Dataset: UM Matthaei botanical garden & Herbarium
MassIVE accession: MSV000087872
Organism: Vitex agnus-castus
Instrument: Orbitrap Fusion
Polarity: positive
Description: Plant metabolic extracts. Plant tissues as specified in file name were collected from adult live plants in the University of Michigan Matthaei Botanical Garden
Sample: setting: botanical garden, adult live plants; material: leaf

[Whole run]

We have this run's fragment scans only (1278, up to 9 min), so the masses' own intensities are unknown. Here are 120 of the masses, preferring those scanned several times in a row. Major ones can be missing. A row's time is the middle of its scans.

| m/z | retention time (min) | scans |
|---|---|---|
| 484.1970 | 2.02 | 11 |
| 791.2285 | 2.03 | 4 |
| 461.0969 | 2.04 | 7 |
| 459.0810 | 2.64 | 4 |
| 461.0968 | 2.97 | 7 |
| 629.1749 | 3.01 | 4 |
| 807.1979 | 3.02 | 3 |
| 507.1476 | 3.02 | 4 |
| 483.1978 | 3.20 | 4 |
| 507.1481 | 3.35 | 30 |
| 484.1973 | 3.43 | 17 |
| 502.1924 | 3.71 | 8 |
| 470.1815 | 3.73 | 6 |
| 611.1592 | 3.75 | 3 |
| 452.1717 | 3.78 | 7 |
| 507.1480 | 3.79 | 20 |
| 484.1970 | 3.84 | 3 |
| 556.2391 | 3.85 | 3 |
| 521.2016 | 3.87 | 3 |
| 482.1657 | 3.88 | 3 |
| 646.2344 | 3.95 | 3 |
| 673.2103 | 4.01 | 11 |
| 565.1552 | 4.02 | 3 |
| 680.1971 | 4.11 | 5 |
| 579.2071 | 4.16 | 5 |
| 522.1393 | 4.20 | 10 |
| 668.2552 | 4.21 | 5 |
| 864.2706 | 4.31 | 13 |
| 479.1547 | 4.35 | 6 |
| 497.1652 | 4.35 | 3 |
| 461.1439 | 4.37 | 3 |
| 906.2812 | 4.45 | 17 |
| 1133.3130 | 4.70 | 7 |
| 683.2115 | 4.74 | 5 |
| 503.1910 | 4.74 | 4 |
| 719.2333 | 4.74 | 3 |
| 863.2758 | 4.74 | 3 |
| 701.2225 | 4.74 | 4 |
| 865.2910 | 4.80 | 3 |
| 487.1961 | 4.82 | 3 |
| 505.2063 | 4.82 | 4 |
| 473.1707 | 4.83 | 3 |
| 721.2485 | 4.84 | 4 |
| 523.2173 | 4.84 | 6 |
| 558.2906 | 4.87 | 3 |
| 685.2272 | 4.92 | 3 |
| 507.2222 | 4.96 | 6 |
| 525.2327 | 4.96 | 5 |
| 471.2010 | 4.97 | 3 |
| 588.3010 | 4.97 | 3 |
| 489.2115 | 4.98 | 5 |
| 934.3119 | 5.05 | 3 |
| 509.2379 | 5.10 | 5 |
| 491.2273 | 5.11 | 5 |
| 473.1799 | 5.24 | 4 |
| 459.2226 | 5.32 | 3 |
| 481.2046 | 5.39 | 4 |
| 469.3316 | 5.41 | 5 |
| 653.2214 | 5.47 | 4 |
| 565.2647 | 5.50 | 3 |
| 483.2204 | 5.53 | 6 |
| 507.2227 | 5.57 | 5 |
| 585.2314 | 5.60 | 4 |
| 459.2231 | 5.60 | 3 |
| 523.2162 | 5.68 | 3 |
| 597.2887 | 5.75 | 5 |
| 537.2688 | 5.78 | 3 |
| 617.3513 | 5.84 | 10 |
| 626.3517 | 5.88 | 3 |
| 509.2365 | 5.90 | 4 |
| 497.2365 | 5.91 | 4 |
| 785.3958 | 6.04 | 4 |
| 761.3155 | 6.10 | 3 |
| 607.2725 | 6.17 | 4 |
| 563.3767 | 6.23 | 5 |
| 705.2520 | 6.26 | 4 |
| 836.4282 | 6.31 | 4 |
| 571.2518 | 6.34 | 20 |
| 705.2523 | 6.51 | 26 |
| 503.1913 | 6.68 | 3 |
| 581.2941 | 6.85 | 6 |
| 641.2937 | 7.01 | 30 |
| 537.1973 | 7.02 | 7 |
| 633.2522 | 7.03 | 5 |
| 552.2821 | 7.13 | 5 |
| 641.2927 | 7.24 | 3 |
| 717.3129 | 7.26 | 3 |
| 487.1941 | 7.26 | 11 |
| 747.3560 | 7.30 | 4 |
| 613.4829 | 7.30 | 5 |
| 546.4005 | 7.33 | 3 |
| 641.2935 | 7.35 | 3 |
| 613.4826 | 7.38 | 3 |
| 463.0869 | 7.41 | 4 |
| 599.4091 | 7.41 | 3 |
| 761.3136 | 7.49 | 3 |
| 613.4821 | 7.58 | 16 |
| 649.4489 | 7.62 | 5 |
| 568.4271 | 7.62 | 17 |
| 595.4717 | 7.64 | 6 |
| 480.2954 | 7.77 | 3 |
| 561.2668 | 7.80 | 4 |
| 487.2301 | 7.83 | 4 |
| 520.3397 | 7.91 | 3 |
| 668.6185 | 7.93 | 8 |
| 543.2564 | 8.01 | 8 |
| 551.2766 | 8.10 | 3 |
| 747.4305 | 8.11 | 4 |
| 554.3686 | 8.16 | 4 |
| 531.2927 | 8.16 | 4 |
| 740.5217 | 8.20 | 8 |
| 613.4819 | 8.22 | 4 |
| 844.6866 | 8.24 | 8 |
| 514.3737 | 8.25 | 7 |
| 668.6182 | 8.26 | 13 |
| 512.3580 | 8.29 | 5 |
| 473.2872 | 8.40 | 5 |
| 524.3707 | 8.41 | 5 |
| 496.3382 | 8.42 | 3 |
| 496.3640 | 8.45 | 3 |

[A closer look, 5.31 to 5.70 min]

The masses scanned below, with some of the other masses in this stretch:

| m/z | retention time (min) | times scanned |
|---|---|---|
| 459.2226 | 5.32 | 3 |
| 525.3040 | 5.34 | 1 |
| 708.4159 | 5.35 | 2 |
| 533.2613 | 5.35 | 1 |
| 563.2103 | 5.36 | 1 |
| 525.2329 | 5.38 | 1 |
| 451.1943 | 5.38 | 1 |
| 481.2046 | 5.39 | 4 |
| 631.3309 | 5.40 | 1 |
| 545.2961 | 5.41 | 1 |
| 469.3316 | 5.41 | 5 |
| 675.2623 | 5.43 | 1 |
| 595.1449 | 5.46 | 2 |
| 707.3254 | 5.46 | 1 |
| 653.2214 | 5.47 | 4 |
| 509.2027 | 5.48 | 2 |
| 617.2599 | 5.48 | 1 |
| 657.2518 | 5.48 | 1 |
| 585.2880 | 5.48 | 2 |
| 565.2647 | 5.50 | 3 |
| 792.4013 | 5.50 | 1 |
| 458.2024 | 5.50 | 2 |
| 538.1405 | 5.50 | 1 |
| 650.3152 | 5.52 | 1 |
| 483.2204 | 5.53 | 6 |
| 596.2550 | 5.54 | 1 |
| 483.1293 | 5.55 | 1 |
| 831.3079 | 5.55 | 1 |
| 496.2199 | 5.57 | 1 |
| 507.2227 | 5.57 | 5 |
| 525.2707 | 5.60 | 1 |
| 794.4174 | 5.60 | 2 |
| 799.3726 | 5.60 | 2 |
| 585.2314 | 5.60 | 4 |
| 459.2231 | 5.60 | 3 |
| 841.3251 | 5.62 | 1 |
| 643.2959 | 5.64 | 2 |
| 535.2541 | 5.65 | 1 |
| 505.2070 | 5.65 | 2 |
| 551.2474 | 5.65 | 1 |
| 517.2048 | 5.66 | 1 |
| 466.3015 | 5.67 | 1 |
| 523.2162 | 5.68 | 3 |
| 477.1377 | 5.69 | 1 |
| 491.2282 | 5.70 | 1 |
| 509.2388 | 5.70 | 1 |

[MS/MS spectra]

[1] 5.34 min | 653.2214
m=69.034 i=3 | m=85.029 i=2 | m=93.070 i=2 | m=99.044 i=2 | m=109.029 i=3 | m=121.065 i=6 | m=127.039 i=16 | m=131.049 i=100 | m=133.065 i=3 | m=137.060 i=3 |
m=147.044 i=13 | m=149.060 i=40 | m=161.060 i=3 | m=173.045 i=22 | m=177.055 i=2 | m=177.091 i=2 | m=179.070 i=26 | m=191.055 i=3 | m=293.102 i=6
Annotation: Best ion formula, uncertain: C32H38NaO13+. This ion alone may not settle the call.
Assigned peaks:
- 121.065 C8H9O+
- 127.039 C6H7O3+
- 131.049 C9H7O+
- 147.044 C9H7O2+
- 149.060 C9H9O2+
- 173.045 C7H9O5+
- 179.070 C10H11O3+
- 293.102 C15H17O6+

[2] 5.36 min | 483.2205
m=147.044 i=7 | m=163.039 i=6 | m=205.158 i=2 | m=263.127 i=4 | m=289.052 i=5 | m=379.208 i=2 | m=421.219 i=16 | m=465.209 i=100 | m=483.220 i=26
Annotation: C22H36NaO10+; most likely C22H36O10 as [M+Na]+. No structure assigned.
Assigned peaks:
- 147.044 C9H7O2+
- 163.039 C9H7O3+
- 289.052 C9H14NaO9+
- 421.219 C21H34NaO7+ (loss of CH2O3)
- 465.209 C22H34NaO9+ (loss of H2O)
- 483.220 C22H36NaO10+ (precursor)

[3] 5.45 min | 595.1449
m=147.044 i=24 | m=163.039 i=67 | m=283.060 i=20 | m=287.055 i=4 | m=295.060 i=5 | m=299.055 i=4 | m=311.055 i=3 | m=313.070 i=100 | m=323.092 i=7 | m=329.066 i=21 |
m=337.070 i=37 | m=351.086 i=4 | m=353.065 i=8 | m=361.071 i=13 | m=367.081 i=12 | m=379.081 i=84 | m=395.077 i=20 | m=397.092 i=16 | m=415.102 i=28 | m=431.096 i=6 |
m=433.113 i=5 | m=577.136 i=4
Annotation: Composition C30H27O13+; not identified further. Class: Flavonoids.
Assigned peaks:
- 147.044 C9H7O2+
- 163.039 C9H7O3+
- 283.060 C16H11O5+
- 295.060 C17H11O5+
- 299.055 C16H11O6+
- 313.070 C17H13O6+
- 323.092 C19H15O5+
- 329.066 C17H13O7+
- 337.070 C19H13O6+
- 353.065 C19H13O7+
- 361.071 C21H13O6+
- 367.081 C20H15O7+
- 379.081 C21H15O7+
- 395.077 C21H15O8+
- 397.092 C21H17O8+
- 415.102 C21H19O9+
- 431.096 C21H19O10+
- 433.113 C21H21O10+

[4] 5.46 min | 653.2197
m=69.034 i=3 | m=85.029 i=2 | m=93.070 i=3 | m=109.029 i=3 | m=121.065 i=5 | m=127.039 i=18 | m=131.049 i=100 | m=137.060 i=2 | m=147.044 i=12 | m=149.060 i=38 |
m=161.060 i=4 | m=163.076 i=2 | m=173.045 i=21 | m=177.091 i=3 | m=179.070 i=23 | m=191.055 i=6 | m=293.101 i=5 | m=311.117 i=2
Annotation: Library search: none. Formula candidates: C29H37N2O15+, score 0.12; C32H38NaO13+, score 0.11; C34H37O13+, score 0.10. Fragments with one fitting formula: 127.039 C6H7O3+, 121.065 C8H9O+.

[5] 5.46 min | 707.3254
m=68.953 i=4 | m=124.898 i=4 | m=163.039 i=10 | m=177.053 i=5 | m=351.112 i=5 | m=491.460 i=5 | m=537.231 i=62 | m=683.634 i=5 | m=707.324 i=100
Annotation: Best ion formula, uncertain: C34H52NaO14+.
Assigned peaks:
- 163.039 C9H7O3+
- 177.053 C8H10NaO3+
- 351.112 C10H23O13+
- 707.324 C34H52NaO14+ (precursor)

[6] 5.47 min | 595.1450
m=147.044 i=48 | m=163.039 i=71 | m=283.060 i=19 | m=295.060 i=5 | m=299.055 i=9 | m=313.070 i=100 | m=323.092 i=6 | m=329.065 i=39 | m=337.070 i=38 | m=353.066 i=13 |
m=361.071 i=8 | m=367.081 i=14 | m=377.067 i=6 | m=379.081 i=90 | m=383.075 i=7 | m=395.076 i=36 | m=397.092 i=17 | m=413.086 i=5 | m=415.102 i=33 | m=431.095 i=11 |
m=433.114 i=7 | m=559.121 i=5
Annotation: C30H27O13+; most likely C30H26O13 as [M+H]+. No structure assigned. Class: Flavonoids.
Structure candidates for C30H26O13 [M+H]+, most likely first:
- O=C(C=Cc1ccc(O)c(O)c1)OC1C(c2c(O)cc3oc(-c4ccc(O)cc4)cc(=O)c3c2O)OC(CO)C(O)C1O (in silico) 12%
- O=C(C=Cc1ccc(O)c(O)c1)OC1C(c2c(O)cc(O)c3c(=O)cc(-c4ccc(O)cc4)oc23)OC(CO)C(O)C1O 8%
- none of these 80%
Assigned peaks:
- 147.044 C9H7O2+
- 163.039 C9H7O3+
- 283.060 C16H11O5+
- 295.060 C17H11O5+
- 299.055 C16H11O6+
- 313.070 C17H13O6+
- 323.092 C19H15O5+
- 329.065 C17H13O7+
- 337.070 C19H13O6+
- 353.066 C19H13O7+
- 361.071 C21H13O6+
- 367.081 C20H15O7+
- 377.067 C21H13O7+
- 379.081 C21H15O7+
- 383.075 C20H15O8+
- 395.076 C21H15O8+
- 397.092 C21H17O8+
- 413.086 C21H17O9+
- 415.102 C21H19O9+
- 433.114 C21H21O10+
- 559.121 C30H23O11+ (loss of 2 H2O)

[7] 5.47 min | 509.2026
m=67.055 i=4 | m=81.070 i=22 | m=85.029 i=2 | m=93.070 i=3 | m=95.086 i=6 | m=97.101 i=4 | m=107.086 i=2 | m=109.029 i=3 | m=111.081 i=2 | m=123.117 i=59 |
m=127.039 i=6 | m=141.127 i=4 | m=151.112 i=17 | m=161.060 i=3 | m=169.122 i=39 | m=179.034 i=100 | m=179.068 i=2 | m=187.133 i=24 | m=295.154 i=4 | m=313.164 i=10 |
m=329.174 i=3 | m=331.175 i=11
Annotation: C25H33O11+; most likely C25H32O11 as [M+H]+. No structure assigned.
Assigned peaks:
- 81.070 C6H9+
- 95.086 C7H11+
- 97.101 C7H13+
- 123.117 C9H15+
- 127.039 C6H7O3+
- 151.112 C10H15O+
- 169.122 C10H17O2+
- 179.034 C9H7O4+
- 187.133 C10H19O3+
- 313.164 C16H25O6+
- 331.175 C16H27O7+

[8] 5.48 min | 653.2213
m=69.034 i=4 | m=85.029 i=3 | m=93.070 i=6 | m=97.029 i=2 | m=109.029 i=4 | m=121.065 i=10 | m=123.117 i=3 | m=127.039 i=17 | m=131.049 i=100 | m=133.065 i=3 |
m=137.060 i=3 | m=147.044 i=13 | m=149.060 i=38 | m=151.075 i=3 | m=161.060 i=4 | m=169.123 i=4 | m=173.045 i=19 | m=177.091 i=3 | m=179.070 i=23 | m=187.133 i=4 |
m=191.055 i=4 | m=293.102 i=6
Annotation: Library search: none. Formula candidates: C34H37O13+, score 0.24. Fragments with one fitting formula: 121.065 C8H9O+, 93.070 C7H9+.

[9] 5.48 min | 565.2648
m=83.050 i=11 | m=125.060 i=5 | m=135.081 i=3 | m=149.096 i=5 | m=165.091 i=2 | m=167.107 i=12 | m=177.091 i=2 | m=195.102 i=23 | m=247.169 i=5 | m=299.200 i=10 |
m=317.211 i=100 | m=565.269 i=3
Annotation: C29H41O11+; most likely C29H40O11 as [M+H]+. No structure assigned. Class: Prenol lipids.
Assigned peaks:
- 83.050 C5H7O+
- 125.060 C7H9O2+
- 149.096 C10H13O+
- 167.107 C10H15O2+
- 195.102 C11H15O3+
- 247.169 C16H23O2+
- 299.200 C20H27O2+
- 317.211 C20H29O3+
- 565.269 C29H41O11+ (precursor)

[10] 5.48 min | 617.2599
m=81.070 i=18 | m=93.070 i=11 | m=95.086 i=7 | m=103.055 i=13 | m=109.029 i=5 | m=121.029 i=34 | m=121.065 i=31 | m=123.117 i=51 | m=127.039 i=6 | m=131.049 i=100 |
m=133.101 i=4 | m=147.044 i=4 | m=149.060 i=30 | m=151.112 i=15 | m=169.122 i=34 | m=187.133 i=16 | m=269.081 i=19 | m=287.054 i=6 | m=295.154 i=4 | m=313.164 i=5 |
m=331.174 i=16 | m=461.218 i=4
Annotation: Best ion formula, uncertain: C32H41O12+.
Assigned peaks:
- 81.070 C6H9+
- 93.070 C7H9+
- 95.086 C7H11+
- 103.055 C8H7+
- 109.029 C6H5O2+
- 121.029 C7H5O2+
- 121.065 C8H9O+
- 123.117 C9H15+
- 127.039 C6H7O3+
- 131.049 C9H7O+
- 147.044 C9H7O2+
- 149.060 C9H9O2+
- 151.112 C10H15O+
- 169.122 C10H17O2+
- 187.133 C10H19O3+
- 269.081 C16H13O4+
- 295.154 C16H23O5+
- 313.164 C16H25O6+
- 331.174 C16H27O7+

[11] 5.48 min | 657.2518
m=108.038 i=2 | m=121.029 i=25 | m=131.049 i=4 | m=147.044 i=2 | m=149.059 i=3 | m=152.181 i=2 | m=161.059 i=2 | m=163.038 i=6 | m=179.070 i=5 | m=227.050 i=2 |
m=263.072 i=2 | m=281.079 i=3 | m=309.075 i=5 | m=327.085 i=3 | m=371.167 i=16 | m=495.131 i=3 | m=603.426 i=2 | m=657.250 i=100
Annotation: Best ion formula, uncertain: C32H42NaO13+.
Assigned peaks:
- 121.029 C7H5O2+
- 131.049 C9H7O+
- 147.044 C9H7O2+
- 149.059 C9H9O2+
- 161.059 C10H9O2+
- 163.038 C9H7O3+
- 179.070 C10H11O3+
- 263.072 C17H11O3+
- 281.079 C15H14NaO4+
- 309.075 C18H13O5+
- 327.085 C16H16NaO6+
- 371.167 C16H28NaO8+
- 657.250 C32H42NaO13+ (precursor)

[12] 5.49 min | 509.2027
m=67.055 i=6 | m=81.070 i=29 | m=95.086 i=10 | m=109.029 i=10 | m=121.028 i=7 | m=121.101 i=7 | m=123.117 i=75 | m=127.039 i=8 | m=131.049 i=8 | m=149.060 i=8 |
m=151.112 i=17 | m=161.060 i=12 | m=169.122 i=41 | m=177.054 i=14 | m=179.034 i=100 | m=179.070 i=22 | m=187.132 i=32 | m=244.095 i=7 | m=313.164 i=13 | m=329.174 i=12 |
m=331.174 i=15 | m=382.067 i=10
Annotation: C25H33O11+; most likely C25H32O11 as [M+H]+. No structure assigned.
Assigned peaks:
- 67.055 C5H7+
- 81.070 C6H9+
- 95.086 C7H11+
- 109.029 C6H5O2+
- 121.028 C7H5O2+
- 121.101 C9H13+
- 123.117 C9H15+
- 127.039 C6H7O3+
- 131.049 C9H7O+
- 149.060 C9H9O2+
- 151.112 C10H15O+
- 161.060 C10H9O2+
- 169.122 C10H17O2+
- 177.054 C10H9O3+
- 179.034 C9H7O4+
- 179.070 C10H11O3+
- 187.132 C10H19O3+
- 313.164 C16H25O6+
- 329.174 C20H25O4+

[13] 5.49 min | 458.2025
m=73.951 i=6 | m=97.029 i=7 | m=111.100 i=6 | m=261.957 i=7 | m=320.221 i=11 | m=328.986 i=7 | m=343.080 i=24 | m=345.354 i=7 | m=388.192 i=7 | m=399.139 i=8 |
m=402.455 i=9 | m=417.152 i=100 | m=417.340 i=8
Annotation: Composition C21H32NO10+; not identified further. This scan alone may not settle the call. Much of the strong signal is not assigned to this ion.

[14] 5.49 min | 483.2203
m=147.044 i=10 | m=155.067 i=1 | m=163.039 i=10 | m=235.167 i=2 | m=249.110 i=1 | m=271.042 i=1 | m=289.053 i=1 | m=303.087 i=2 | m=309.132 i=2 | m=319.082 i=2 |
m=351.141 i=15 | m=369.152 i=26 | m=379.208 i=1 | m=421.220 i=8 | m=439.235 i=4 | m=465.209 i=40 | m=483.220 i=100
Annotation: C22H36NaO10+; most likely C22H36O10 as [M+Na]+. No structure assigned.
Assigned peaks:
- 147.044 C9H7O2+
- 163.039 C9H7O3+
- 235.167 C13H24NaO2+
- 351.141 C16H24NaO7+
- 369.152 C16H26NaO8+
- 421.220 C21H34NaO7+ (loss of CH2O3)
- 465.209 C22H34NaO9+ (loss of H2O)
- 483.220 C22H36NaO10+ (precursor)

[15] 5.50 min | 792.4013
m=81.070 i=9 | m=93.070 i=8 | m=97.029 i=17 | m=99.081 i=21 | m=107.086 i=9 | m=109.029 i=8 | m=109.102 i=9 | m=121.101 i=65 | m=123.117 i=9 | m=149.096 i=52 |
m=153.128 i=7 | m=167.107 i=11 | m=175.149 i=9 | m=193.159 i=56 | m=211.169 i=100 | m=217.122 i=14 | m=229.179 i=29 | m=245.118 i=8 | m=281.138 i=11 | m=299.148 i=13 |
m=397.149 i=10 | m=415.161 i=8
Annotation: Best ion formula, uncertain: C37H62NO17+.
Assigned peaks:
- 81.070 C6H9+
- 93.070 C7H9+
- 97.029 C5H5O2+
- 99.081 C6H11O+
- 107.086 C8H11+
- 109.029 C6H5O2+
- 109.102 C8H13+
- 121.101 C9H13+
- 123.117 C9H15+
- 149.096 C10H13O+
- 153.128 C10H17O+
- 167.107 C10H15O2+
- 175.149 C13H19+
- 193.159 C13H21O+
- 211.169 C13H23O2+
- 217.122 C14H17O2+
- 229.179 C13H25O3+
- 245.118 C15H17O3+
- 281.138 C15H21O5+
- 299.148 C15H23O6+
- 397.149 C19H25O9+
- 415.161 C19H27O10+

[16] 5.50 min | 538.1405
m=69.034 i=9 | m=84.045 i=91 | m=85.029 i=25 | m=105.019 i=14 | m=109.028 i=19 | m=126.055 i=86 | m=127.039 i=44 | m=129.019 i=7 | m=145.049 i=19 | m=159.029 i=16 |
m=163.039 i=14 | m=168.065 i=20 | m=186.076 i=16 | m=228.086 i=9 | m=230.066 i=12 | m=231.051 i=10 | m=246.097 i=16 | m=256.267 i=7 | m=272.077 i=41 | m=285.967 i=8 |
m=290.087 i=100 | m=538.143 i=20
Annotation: Best ion formula, uncertain: C20H28NO16+.
Assigned peaks:
- 69.034 C4H5O+
- 84.045 C4H6NO+
- 85.029 C4H5O2+
- 105.019 C3H5O4+
- 109.028 C6H5O2+
- 126.055 C6H8NO2+
- 127.039 C6H7O3+
- 129.019 C5H5O4+
- 145.049 C6H9O4+
- 159.029 C6H7O5+
- 163.039 C9H7O3+
- 168.065 C8H10NO3+
- 186.076 C8H12NO4+
- 228.086 C10H14NO5+
- 230.066 C9H12NO6+
- 231.051 C9H11O7+
- 246.097 C10H16NO6+
- 272.077 C11H14NO7+
- 290.087 C11H16NO8+
- 538.143 C20H28NO16+ (precursor)

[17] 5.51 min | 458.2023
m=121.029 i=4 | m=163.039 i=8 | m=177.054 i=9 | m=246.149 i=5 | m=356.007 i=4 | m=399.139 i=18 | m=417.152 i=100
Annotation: Composition C21H32NO10+; not identified further. This scan alone may not settle the call. Much of the strong signal is not assigned to this ion.

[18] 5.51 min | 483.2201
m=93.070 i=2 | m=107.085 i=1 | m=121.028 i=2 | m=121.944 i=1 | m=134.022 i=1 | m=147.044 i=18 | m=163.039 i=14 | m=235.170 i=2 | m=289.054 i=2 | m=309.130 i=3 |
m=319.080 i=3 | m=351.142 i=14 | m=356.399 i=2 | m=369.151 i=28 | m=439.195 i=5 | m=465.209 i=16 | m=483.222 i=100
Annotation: C22H36NaO10+; most likely C22H36O10 as [M+Na]+. No structure assigned.
Assigned peaks:
- 93.070 C7H9+
- 107.085 C8H11+
- 121.028 C7H5O2+
- 147.044 C9H7O2+
- 163.039 C9H7O3+
- 235.170 C15H23O2+
- 289.054 C9H14NaO9+
- 309.130 C14H22NaO6+
- 351.142 C16H24NaO7+
- 369.151 C16H26NaO8+
- 465.209 C22H34NaO9+ (loss of H2O)
- 483.222 C22H36NaO10+ (precursor)

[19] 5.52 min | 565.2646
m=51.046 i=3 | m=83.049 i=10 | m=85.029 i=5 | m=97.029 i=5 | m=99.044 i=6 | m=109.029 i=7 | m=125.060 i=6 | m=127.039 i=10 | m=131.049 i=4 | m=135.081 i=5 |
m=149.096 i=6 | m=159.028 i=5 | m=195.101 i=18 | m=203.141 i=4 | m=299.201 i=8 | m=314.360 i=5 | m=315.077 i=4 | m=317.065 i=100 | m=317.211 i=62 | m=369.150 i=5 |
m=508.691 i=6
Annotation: C29H41O11+; most likely C29H40O11 as [M+H]+. No structure assigned. Class: Prenol lipids.
Assigned peaks:
- 83.049 C5H7O+
- 85.029 C4H5O2+
- 97.029 C5H5O2+
- 99.044 C5H7O2+
- 109.029 C6H5O2+
- 125.060 C7H9O2+
- 127.039 C6H7O3+
- 131.049 C9H7O+
- 135.081 C9H11O+
- 149.096 C10H13O+
- 159.028 C6H7O5+
- 195.101 C11H15O3+
- 299.201 C20H27O2+
- 317.065 C16H13O7+
- 317.211 C20H29O3+

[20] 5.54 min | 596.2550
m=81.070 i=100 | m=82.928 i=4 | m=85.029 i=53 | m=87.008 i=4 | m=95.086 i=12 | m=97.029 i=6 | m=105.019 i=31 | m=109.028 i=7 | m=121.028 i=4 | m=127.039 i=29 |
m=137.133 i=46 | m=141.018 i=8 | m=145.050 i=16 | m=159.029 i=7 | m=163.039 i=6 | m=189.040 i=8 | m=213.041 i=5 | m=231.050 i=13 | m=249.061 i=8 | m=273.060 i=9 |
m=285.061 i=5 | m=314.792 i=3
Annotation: C25H42NO15+; most likely C25H38O15 as [M+NH4]+. No structure assigned.
Assigned peaks:
- 81.070 C6H9+
- 85.029 C4H5O2+
- 95.086 C7H11+
- 97.029 C5H5O2+
- 105.019 C3H5O4+
- 109.028 C6H5O2+
- 127.039 C6H7O3+
- 137.133 C10H17+
- 141.018 C6H5O4+
- 145.050 C6H9O4+
- 159.029 C6H7O5+
- 163.039 C9H7O3+
- 189.040 C7H9O6+
- 213.041 C9H9O6+
- 231.050 C9H11O7+
- 249.061 C9H13O8+
- 273.060 C11H13O8+
- 285.061 C12H13O8+

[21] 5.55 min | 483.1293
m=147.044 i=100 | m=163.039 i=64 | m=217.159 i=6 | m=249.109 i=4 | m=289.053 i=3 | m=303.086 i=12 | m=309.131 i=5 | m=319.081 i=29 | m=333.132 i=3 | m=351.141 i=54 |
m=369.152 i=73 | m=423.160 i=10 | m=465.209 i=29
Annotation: C25H23O10+; most likely C25H24O11 as [M+H-H2O]+. No structure assigned. This scan alone may not settle the call.
Structure candidates for C25H24O11 [M+H-H2O]+, most likely first:
- O=C(C=Cc1ccc(O)c(O)c1)OC1CC(O)(C(=O)O)CC(O)C1OC(=O)C=Cc1ccc(O)cc1 8%
- O=C(C=Cc1ccc(O)cc1)OC1CC(O)(C(=O)O)CC(OC(=O)C=Cc2ccc(O)c(O)c2)C1O 5%
- none of these 87%
Assigned peaks:
- 147.044 C9H7O2+
- 163.039 C9H7O3+
- 303.086 C16H15O6+
- 319.081 C16H15O7+

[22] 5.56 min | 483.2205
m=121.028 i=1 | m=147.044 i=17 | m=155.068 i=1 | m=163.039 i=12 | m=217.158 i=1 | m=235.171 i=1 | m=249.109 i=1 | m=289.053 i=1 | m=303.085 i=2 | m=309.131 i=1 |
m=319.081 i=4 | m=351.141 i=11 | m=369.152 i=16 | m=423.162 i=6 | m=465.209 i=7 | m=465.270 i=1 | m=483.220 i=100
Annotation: C22H36NaO10+; most likely C22H36O10 as [M+Na]+. No structure assigned.
Assigned peaks:
- 121.028 C7H5O2+
- 147.044 C9H7O2+
- 163.039 C9H7O3+
- 217.158 C15H21O+
- 249.109 C12H18NaO4+
- 289.053 C9H14NaO9+
- 309.131 C14H22NaO6+
- 351.141 C16H24NaO7+
- 369.152 C16H26NaO8+
- 423.162 C19H28NaO9+ (loss of C3H8O)
- 465.209 C22H34NaO9+ (loss of H2O)
- 483.220 C22H36NaO10+ (precursor)

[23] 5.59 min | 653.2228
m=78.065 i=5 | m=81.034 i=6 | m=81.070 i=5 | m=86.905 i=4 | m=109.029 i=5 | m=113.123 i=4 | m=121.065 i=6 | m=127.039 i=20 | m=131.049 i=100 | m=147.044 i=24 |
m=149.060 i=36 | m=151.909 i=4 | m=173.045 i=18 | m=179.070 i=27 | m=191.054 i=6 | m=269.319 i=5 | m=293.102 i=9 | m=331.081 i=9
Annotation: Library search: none. Formula candidates: C34H37O13+, score 0.64. The first would be C34H36O13 as [M+H]+. Under C34H37O13+: fragments: 331.081 C17H15O7+, 293.102 C15H17O6+, 179.070 C10H11O3+, 173.045 C7H9O5+, 149.060 C9H9O2+, 147.044 C9H7O2+, 131.049 C9H7O+, 127.039 C6H7O3+, 121.065 C8H9O+, 109.029 C6H5O2+, 81.070 C6H9+, 81.034 C5H5O+.

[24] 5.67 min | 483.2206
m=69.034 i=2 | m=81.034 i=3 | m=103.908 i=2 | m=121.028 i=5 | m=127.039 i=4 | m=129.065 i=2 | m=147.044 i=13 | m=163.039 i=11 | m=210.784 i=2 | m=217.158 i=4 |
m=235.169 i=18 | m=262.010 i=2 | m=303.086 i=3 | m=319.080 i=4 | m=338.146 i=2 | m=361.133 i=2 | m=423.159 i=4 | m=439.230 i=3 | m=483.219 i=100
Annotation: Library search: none. Formula: undetermined. Precursor loses CO2 to 439.230. Fragments with one fitting formula: 129.065 C5H9N2O2+, 81.034 C5H5O+, 69.034 C4H5O+.

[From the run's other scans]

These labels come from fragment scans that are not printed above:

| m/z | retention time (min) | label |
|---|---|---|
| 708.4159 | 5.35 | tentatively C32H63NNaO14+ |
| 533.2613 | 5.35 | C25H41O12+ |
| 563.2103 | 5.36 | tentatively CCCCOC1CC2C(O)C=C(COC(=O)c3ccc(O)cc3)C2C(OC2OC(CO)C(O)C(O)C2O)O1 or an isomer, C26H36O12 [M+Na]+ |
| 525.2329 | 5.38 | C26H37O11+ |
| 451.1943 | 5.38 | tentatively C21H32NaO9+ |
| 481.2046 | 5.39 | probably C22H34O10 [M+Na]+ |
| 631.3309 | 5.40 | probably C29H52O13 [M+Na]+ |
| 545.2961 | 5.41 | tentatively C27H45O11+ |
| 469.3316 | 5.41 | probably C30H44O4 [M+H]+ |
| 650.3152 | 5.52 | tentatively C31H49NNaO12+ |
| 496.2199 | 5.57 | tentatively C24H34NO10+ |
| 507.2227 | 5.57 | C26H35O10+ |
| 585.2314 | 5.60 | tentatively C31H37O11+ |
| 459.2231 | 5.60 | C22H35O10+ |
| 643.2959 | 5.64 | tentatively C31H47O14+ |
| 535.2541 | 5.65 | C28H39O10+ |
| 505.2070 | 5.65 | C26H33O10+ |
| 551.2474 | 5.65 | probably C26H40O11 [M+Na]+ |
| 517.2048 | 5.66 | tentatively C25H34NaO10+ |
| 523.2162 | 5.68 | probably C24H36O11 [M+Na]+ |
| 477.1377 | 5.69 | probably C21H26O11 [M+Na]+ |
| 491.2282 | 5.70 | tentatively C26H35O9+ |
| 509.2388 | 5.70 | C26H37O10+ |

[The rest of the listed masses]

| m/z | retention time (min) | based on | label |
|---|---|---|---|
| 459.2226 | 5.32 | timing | probably [M+H]+ of the molecule that gives 481.2046 (C22H34O10) |
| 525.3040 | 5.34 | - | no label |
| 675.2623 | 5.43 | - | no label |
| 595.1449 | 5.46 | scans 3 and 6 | probably C30H26O13 [M+H]+ |
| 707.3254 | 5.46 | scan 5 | tentatively C34H52NaO14+ |
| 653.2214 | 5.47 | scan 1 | tentatively C32H38NaO13+ |
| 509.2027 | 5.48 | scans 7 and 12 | probably C25H32O11 [M+H]+ |
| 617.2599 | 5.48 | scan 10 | tentatively C32H41O12+ |
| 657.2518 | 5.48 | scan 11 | tentatively C32H42NaO13+ |
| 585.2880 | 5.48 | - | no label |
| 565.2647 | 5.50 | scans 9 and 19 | probably C29H40O11 [M+H]+ |
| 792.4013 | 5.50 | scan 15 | tentatively C37H62NO17+ |
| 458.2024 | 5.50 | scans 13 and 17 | probably C21H32NO10+ (the spectrum may be mixed) |
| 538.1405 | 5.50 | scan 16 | tentatively C20H28NO16+ |
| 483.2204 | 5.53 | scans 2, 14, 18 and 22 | probably C22H36O10 [M+Na]+ |
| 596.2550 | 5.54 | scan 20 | probably C25H38O15 [M+NH4]+ |
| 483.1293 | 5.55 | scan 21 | probably C25H24O11 [M+H-H2O]+ |
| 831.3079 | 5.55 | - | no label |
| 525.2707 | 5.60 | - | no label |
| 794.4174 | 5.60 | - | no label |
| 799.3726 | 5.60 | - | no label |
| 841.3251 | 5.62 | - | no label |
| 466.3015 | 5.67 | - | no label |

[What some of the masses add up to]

- At 5.39 min, 2 masses probably come from one molecule, C22H34O10: 481.2046 [M+Na]+ and 459.2226 [M+H]+.